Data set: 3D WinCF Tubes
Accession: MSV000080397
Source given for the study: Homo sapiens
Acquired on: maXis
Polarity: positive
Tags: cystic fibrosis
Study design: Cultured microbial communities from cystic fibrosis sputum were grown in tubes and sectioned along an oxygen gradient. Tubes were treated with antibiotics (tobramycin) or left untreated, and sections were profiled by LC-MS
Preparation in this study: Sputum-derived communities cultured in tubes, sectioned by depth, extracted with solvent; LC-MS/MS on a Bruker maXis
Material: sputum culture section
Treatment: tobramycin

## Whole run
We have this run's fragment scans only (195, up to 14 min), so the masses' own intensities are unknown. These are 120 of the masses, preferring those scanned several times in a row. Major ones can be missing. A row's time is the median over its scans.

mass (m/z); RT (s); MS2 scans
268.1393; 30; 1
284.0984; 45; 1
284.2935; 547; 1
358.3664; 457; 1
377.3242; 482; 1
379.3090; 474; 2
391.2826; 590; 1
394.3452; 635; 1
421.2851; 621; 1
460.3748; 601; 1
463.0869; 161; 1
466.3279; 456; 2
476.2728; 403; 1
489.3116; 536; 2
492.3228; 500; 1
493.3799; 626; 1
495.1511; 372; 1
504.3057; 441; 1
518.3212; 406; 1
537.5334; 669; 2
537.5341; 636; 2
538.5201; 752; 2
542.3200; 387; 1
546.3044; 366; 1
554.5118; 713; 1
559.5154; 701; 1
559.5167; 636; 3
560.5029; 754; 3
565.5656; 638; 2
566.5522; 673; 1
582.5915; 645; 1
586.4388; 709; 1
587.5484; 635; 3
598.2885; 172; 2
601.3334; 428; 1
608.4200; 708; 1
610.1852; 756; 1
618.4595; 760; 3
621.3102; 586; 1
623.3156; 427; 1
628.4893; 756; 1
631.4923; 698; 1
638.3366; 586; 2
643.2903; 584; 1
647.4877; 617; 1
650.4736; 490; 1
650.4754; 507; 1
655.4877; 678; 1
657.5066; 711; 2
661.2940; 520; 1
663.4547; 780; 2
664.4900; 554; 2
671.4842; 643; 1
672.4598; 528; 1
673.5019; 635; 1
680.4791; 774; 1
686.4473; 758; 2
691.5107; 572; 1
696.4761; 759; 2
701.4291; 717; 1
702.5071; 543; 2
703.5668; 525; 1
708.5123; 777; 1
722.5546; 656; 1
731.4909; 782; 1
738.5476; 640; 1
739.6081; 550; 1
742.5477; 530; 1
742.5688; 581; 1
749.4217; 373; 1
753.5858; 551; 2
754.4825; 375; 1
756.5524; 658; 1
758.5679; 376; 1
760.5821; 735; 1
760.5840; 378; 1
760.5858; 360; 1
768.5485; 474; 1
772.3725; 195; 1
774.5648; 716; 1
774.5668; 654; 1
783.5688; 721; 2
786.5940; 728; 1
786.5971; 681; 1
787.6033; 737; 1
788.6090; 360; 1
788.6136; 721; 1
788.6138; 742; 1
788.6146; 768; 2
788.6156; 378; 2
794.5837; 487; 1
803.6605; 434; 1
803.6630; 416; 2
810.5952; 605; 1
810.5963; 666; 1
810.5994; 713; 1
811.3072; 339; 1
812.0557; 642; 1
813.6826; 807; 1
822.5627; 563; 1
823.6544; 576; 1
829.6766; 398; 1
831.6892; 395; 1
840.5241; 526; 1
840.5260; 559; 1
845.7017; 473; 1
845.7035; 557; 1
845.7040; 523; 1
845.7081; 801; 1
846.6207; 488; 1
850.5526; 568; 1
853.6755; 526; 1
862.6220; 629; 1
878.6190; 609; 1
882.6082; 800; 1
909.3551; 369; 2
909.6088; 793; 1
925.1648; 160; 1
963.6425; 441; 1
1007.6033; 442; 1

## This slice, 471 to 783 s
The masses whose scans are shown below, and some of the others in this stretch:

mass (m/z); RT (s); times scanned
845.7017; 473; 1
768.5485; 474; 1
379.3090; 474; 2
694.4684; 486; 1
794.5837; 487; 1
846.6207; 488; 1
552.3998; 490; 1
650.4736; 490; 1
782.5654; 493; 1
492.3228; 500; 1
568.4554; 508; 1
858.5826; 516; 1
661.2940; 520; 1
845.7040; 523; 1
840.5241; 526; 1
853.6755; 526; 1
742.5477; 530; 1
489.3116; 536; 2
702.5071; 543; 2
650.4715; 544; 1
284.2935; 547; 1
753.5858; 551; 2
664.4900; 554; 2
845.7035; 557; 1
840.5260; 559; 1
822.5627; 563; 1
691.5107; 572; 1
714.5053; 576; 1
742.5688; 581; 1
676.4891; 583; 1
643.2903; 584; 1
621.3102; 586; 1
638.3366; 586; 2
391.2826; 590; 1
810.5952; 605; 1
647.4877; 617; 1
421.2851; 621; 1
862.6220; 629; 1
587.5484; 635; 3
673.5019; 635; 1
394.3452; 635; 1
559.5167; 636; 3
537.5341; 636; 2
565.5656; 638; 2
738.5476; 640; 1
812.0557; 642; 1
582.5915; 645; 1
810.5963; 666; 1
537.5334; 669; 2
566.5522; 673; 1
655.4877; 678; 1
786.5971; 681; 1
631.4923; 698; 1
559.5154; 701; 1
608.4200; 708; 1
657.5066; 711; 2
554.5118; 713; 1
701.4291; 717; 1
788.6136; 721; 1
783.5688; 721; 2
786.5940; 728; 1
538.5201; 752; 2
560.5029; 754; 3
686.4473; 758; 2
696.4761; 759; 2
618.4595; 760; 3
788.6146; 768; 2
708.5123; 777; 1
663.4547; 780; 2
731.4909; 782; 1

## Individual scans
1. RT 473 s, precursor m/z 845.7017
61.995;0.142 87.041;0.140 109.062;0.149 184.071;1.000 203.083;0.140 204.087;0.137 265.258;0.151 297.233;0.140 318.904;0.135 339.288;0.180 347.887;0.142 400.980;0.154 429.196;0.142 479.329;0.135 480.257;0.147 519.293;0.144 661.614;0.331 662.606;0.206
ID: Best ion formula, uncertain: C48H98N2O7P+. A better scan would help confirm this.

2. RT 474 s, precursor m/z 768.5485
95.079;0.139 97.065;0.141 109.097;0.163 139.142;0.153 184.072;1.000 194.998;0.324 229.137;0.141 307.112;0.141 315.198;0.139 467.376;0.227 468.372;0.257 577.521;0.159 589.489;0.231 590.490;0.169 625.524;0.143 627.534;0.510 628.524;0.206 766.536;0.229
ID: Best ion formula, uncertain: C43H79NO8P+. (p = 0.87). Likely class: Glycerophospholipids. A better scan would help confirm this.
Annotated peaks: 627.534 C41H71O4+; 97.065 C6H9O+

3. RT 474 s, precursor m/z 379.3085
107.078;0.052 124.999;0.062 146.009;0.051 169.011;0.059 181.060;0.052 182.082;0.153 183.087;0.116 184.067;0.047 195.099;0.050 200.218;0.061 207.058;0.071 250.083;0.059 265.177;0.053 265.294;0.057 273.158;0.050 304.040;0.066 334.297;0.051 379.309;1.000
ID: Best ion formula, uncertain: C24H40N2Na+. A better scan would help confirm this.

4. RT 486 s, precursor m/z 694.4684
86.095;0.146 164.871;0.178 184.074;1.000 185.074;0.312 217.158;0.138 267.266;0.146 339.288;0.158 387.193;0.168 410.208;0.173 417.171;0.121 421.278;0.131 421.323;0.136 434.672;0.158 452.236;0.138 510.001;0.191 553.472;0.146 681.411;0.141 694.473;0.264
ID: Likely the lipid PS 29:0 (C35H68NO10P, [M+H]+). A better scan would help confirm this. (p = 0.70).
Annotated peaks: 553.472 C34H66O3P+; 452.236 C20H39NO8P+; 339.288 C21H39O3+; 267.266 C18H35O+; 217.158 C15H21O+

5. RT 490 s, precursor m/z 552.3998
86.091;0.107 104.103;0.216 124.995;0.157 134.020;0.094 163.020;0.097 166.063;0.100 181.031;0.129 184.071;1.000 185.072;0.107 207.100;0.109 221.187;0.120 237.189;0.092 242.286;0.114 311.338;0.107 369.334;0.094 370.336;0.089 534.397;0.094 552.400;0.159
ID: Best ion formula, uncertain: C28H59NO7P+.

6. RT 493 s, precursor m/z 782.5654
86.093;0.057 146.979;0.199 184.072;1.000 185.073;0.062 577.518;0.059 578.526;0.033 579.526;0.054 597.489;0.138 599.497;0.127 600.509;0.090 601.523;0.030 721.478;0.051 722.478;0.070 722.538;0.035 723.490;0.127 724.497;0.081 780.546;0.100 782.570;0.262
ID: Best ion formula, uncertain: C44H81NO8P+. (p = 0.70). Likely class: Glycerophospholipids.
Annotated peaks: 782.570 precursor; 723.490 C41H72O8P+; 577.518 C37H69O4+

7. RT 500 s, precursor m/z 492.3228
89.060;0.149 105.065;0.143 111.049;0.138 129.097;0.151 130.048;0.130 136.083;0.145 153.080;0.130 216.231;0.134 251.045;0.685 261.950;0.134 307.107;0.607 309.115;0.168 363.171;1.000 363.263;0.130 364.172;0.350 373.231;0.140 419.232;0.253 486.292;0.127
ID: Best ion formula, uncertain: C28H47NO4P+. The call may need more than this one scan.

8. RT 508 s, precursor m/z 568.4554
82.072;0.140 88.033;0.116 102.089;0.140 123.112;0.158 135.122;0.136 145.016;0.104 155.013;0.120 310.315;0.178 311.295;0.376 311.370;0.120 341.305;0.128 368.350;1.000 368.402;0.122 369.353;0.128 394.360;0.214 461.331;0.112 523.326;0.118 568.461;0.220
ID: Best ion formula, uncertain: C33H62NO6+. (p = 0.58).
Annotated peaks: 368.350 C23H46NO2+; 341.305 C21H41O3+; 311.295 C20H39O2+

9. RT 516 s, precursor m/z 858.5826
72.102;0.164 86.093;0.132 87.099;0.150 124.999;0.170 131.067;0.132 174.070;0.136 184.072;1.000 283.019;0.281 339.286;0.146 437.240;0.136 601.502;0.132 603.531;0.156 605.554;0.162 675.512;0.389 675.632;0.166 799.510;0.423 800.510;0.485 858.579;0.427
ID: Best ion formula, uncertain: C46H85NO11P+. (p = 0.66).
Annotated peaks: 858.579 precursor; 800.510 C42H75NO11P+; 799.510 C43H76O11P+; 675.632 C44H83O4+; 603.531 C39H71O4+; 601.502 C35H69O7+; 339.286 C21H39O3+; 283.019 C8H12O9P+; 124.999 C2H6O4P+
Possible structures for C46H84NO11P [M+H]+ (probability): CCCCCCCCCCCCCCCCCC(=O)OCC(COP(=O)([O-])OCC[N+](C)(C)C)OC(=O)CCCC=CCC1C2CC(OO2)C1C=CC(O)CCCCC: 0.04; CCCCCCCCC=CCCCCCCCCOCC(COP(=O)([O-])OCC[N+](C)(C)C)OC(=O)CCCC=CCC1C2CC(OO2)C1C=CC(CCCCC)OO: 0.04; CCCCCCCCC=CCCCCCCC=COC(COC(=O)CCCC=CCC1C(O)CC(O)OC1C=CC(O)CCCCC)COP(=O)([O-])OCC[N+](C)(C)C: 0.03; CCC=CCC(C=CC1C2CC(OO2)C1CC=CCCCC(=O)OC(COCCCCCCCCCCCCCCCCCC)COP(=O)([O-])OCC[N+](C)(C)C)OO: 0.03; other: 0.86

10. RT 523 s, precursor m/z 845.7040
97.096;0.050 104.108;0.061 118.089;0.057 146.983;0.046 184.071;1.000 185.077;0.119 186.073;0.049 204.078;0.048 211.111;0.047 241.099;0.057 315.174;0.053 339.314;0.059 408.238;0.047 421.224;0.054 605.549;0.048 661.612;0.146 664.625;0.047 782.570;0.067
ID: Best ion formula, uncertain: C48H98N2O7P+. A better scan would help confirm this. (p = 0.72).
Annotated peaks: 664.625 C42H82NO4+; 211.111 C15H15O+; 146.983 C4H4O4P+; 104.108 C5H14NO+

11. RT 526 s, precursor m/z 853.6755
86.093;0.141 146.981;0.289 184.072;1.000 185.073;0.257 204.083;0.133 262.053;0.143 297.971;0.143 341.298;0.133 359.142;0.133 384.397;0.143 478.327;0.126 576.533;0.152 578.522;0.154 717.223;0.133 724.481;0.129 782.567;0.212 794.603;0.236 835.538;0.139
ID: Best ion formula, uncertain: C49H94N2O7P+. A better scan would help confirm this.

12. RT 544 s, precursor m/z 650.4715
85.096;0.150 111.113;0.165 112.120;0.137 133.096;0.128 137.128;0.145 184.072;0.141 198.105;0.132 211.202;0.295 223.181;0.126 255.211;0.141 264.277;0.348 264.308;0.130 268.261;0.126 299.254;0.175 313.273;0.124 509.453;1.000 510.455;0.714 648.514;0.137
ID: Best ion formula, uncertain: C34H69NO8P+.

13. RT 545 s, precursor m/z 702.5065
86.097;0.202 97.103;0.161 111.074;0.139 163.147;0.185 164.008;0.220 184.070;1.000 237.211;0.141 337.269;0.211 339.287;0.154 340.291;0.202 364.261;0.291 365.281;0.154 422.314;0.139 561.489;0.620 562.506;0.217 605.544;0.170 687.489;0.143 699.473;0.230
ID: Best ion formula, uncertain: C38H73NO8P+.

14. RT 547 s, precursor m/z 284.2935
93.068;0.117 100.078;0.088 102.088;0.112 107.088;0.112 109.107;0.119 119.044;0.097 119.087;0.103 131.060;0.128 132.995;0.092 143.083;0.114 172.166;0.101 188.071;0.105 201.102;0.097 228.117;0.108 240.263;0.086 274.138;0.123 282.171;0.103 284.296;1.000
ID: Best ion formula, uncertain: C18H38NO+. A better scan would help confirm this. Much of the strong signal is not assigned to this ion.

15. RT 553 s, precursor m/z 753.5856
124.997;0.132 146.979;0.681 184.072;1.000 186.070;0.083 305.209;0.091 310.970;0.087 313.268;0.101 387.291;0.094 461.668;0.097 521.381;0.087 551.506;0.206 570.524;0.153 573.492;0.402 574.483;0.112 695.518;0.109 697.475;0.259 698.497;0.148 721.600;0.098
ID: Best ion formula, uncertain: C43H82N2O6P+. A better scan would help confirm this. (p = 0.66).
Annotated peaks: 570.524 C38H68NO2+; 305.209 C19H29O3+; 124.997 C4HN2O3+

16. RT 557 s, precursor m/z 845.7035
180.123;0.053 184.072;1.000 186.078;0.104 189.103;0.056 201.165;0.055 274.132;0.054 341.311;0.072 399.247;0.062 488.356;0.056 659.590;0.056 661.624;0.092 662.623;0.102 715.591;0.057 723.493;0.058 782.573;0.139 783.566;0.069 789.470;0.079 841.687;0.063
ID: Tentatively the lipid PC O-40:2 (C48H94NO7P, [M+NH4]+). A better scan would help confirm this. (p = 0.67).
Annotated peaks: 180.123 C7H18NO4+

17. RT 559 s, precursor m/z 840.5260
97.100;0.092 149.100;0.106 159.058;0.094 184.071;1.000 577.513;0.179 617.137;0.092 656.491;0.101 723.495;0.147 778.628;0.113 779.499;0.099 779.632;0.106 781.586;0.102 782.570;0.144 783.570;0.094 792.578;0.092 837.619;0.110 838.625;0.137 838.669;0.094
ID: Small ions: 97.100 C7H13+.

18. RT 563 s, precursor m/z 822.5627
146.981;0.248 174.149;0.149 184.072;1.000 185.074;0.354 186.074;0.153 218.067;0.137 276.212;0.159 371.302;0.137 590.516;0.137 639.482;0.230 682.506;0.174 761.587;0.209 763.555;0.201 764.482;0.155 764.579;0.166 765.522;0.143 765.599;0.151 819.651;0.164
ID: Best ion formula, uncertain: C46H81NO9P+. (p = 0.69). Likely class: Glycerophospholipids.
Annotated peaks: 764.482 C42H71NO9P+; 174.149 C9H20NO2+

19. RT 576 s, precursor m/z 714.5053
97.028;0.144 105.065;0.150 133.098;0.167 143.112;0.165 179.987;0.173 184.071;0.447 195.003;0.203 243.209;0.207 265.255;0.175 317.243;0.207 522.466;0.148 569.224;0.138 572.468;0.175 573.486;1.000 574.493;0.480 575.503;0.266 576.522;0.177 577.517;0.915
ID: Best ion formula, uncertain: C39H73NO8P+. (p = 0.87). Likely class: Glycerophospholipids.
Annotated peaks: 577.517 C37H69O4+; 575.503 C37H67O4+; 574.493 C33H69NO4P+; 573.486 C37H65O4+; 572.468 C36H62NO4+; 243.209 C18H27+; 97.028 C5H5O2+

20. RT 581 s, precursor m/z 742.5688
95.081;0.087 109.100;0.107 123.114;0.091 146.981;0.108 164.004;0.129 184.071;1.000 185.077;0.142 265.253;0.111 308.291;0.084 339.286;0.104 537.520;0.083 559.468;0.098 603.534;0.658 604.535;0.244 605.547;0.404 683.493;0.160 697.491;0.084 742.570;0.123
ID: Tentatively the lipid PC O-34:3 (C42H80NO7P, [M+H]+). A better scan would help confirm this. (p = 0.66).
Annotated peaks: 742.570 precursor; 605.547 C39H73O4+; 603.534 C39H71O4+; 559.468 C36H63O4+; 537.520 C35H69O3+; 339.286 C21H39O3+; 308.291 C20H38NO+; 265.253 C18H33O+; 109.100 C8H13+

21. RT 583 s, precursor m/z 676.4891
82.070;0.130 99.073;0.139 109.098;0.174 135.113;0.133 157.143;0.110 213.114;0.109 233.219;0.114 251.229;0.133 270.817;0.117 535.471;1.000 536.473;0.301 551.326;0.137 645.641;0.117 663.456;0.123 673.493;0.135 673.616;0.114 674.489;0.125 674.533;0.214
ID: The ion is C36H71NO8P+. Much of the strong signal is not assigned to this ion.

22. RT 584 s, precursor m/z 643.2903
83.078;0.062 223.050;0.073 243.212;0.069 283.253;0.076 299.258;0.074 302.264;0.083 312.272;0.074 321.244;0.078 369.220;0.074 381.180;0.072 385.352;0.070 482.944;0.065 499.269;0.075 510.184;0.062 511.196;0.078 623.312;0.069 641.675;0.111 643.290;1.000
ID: Best ion formula, uncertain: C33H50NaO7P2+. Another ion of the same compound would help confirm this.

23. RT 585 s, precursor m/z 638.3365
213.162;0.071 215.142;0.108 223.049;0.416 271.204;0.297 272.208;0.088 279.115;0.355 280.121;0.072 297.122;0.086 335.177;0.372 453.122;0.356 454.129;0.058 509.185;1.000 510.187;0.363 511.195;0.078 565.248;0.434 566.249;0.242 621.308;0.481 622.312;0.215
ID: [M+NH4]+ of C33H50O7P2; best candidate, uncertain: CC(C)(C)c1ccc(OP2OCC3(CO2)COP(=O)(Oc2ccc(C(C)(C)C)cc2C(C)(C)C)OC3)c(C(C)(C)C)c1. (p = 0.53).
Annotated peaks: 621.308 C33H51O7P2+; 565.248 C29H43O7P2+; 511.195 C25H37O7P2+; 509.185 C25H35O7P2+; 453.122 C21H27O7P2+; 297.122 C15H22O4P+; 271.204 C19H27O+; 223.049 C4H17O6P2+; 215.142 C15H19O+; 213.162 C16H21+
Possible structures for C33H50O7P2 [M+NH4]+ (probability): CC(C)(C)c1ccc(OP2OCC3(CO2)COP(=O)(Oc2ccc(C(C)(C)C)cc2C(C)(C)C)OC3)c(C(C)(C)C)c1: 0.53; other: 0.47

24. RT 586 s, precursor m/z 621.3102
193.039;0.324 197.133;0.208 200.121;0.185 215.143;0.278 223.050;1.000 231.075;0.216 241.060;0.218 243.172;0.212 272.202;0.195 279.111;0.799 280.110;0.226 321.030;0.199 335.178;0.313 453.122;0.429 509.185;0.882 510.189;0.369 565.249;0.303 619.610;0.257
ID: Appears at about the same time as scan 23, and the two masses fit one molecule, C33H50O7P2, as [M+NH4]+ there and [M+H]+ here. So this ion is probably C33H51O7P2+.
Annotated peaks: 565.249 C29H43O7P2+; 509.185 C25H35O7P2+; 453.122 C21H27O7P2+; 279.111 C8H25O6P2+; 243.172 C17H23O+; 241.060 C11H14O4P+; 215.143 C15H19O+; 197.133 C15H17+; 193.039 C3H15O5P2+
Possible structures for C33H50O7P2 [M+H]+ (probability): CC(C)(C)c1ccc(OP2OCC3(CO2)COP(=O)(Oc2ccc(C(C)(C)C)cc2C(C)(C)C)OC3)c(C(C)(C)C)c1: 0.40; other: 0.60

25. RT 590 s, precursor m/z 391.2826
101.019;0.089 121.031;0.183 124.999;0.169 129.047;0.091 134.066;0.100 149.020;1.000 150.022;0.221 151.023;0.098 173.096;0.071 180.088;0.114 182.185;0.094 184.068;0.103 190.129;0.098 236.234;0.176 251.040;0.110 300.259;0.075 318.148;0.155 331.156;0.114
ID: The ion is C24H39O4+. A better scan would help confirm this. Much of the strong signal is not assigned to this ion.

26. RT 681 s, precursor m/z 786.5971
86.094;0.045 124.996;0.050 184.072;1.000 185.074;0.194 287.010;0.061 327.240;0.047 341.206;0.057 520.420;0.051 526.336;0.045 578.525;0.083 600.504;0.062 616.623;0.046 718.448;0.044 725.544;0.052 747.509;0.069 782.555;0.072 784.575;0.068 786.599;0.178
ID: [M+H]+ of PC 36:2, C44H84NO8P (rule-based lipid annotation). Sum composition; the individual chains are not resolved.
Annotated peaks: 786.599 precursor; 725.544 C42H78O7P+; 600.504 C35H71NO4P+; 578.525 C33H73NO4P+; 341.206 C15H34O6P+

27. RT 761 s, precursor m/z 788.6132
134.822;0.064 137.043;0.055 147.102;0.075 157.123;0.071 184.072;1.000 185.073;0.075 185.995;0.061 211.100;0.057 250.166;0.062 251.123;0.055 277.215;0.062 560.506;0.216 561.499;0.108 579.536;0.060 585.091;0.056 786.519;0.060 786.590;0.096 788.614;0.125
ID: [M+H]+ of PC 36:1, C44H86NO8P (rule-based lipid annotation). Sum composition; the individual chains are not resolved.
Annotated peaks: 788.614 precursor; 579.536 C37H71O4+; 561.499 C33H70O4P+; 277.215 C18H29O2+; 250.166 C11H24NO5+; 185.995 C6H5NO4P+; 147.102 C7H15O3+

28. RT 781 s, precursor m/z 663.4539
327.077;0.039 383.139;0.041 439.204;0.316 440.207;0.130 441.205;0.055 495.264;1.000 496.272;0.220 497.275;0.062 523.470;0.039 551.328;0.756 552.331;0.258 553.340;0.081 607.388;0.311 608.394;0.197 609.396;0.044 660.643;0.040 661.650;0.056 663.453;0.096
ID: C42H63O4P, seen as [M+H]+. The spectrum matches Tris(2,4-di-tert-butylphenyl)phosphate, CC(C)(C)c1ccc(OP(=O)(Oc2ccc(C(C)(C)C)cc2C(C)(C)C)Oc2ccc(C(C)(C)C)cc2C(C)(C)C)c(C(C)(C)C)c1 (MSI level 2). Compound class: Organic phosphoric acids and derivatives.
Annotated peaks: 663.453 precursor; 607.388 C38H56O4P+; 553.340 C34H50O4P+; 551.328 C34H48O4P+; 495.264 C30H40O4P+; 439.204 C26H32O4P+; 383.139 C22H24O4P+

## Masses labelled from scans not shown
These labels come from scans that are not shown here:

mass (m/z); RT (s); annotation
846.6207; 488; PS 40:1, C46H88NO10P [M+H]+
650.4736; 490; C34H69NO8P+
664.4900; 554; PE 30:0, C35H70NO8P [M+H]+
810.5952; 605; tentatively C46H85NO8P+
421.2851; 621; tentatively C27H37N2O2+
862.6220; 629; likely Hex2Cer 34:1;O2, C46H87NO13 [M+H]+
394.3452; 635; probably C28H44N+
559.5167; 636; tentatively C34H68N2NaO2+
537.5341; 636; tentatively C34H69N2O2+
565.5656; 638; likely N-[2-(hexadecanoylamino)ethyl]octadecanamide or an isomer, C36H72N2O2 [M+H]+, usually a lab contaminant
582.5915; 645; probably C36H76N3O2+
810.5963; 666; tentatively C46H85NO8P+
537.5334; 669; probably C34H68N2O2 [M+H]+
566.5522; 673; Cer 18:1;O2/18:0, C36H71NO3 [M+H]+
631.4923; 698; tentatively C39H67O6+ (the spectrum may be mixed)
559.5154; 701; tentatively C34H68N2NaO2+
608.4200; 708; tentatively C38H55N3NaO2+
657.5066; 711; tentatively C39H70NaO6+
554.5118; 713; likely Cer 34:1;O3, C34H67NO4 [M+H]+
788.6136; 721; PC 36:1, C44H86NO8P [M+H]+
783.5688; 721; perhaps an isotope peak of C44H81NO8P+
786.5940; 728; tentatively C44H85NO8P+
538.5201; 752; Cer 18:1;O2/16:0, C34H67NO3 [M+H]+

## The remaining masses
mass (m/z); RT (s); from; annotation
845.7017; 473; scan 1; tentatively C48H98N2O7P+
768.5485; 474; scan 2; tentatively C43H79NO8P+
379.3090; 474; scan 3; tentatively C24H40N2Na+
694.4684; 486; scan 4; likely PS 29:0, C35H68NO10P [M+H]+
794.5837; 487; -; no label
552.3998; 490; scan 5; tentatively C28H59NO7P+
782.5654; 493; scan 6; tentatively C44H81NO8P+
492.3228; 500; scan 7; tentatively C28H47NO4P+
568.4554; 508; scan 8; tentatively C33H62NO6+
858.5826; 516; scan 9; tentatively C46H85NO11P+
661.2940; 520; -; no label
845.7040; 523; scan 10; tentatively C48H98N2O7P+
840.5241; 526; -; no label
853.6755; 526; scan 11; tentatively C49H94N2O7P+
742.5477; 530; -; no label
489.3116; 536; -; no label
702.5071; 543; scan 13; tentatively C38H73NO8P+
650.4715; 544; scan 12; tentatively C34H69NO8P+
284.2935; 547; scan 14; tentatively C18H38NO+ (the spectrum may be mixed)
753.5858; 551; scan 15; tentatively C43H82N2O6P+
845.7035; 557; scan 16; tentatively PC O-40:2, C48H94NO7P [M+NH4]+
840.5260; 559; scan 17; no label
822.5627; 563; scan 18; tentatively C46H81NO9P+
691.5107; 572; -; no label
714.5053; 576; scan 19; tentatively C39H73NO8P+
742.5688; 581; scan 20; tentatively PC O-34:3, C42H80NO7P [M+H]+
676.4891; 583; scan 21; probably C36H71NO8P+ (the spectrum may be mixed)
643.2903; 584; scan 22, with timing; probably [M+Na]+ of the molecule that gives 638.3366 (C33H50O7P2), usually a lab contaminant
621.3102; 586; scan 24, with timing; probably [M+H]+ of the molecule that gives 638.3366 (C33H50O7P2), usually a lab contaminant
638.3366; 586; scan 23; tentatively CC(C)(C)c1ccc(OP2OCC3(CO2)COP(=O)(Oc2ccc(C(C)(C)C)cc2C(C)(C)C)OC3)c(C(C)(C)C)c1, C33H50O7P2 [M+NH4]+, usually a lab contaminant
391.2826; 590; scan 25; probably C24H39O4+ (the spectrum may be mixed)
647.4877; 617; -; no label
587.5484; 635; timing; probably [M+Na]+ of the molecule that gives 565.5656 (likely N-[2-(hexadecanoylamino)ethyl]octadecanamide or an isomer), usually a lab contaminant
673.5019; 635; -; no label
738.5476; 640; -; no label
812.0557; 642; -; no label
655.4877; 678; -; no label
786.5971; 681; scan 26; PC 36:2, C44H84NO8P [M+H]+
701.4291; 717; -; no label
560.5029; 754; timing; probably [M+Na]+ of the molecule that gives 538.5201 (Cer 18:1;O2/16:0)
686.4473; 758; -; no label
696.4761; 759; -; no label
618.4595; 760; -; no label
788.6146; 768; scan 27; PC 36:1, C44H86NO8P [M+H]+
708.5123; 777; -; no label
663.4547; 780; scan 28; putatively Tris(2,4-di-tert-butylphenyl)phosphate, C42H63O4P [M+H]+, usually a lab contaminant
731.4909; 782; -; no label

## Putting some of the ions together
- At 586 s, 3 masses probably come from one molecule, tentatively CC(C)(C)c1ccc(OP2OCC3(CO2)COP(=O)(Oc2ccc(C(C)(C)C)cc2C(C)(C)C)OC3)c(C(C)(C)C)c1 (C33H50O7P2), usually a lab contaminant: 638.3366 [M+NH4]+, 621.3102 [M+H]+ and 643.2903 [M+Na]+.
- At 638 s, 2 masses probably come from one molecule, likely N-[2-(hexadecanoylamino)ethyl]octadecanamide or an isomer (C36H72N2O2), usually a lab contaminant: 565.5656 [M+H]+ and 587.5484 [M+Na]+.
- At 752 s, 2 masses probably come from one molecule, Cer 18:1;O2/16:0 (C34H67NO3): 538.5201 [M+H]+ and 560.5029 [M+Na]+.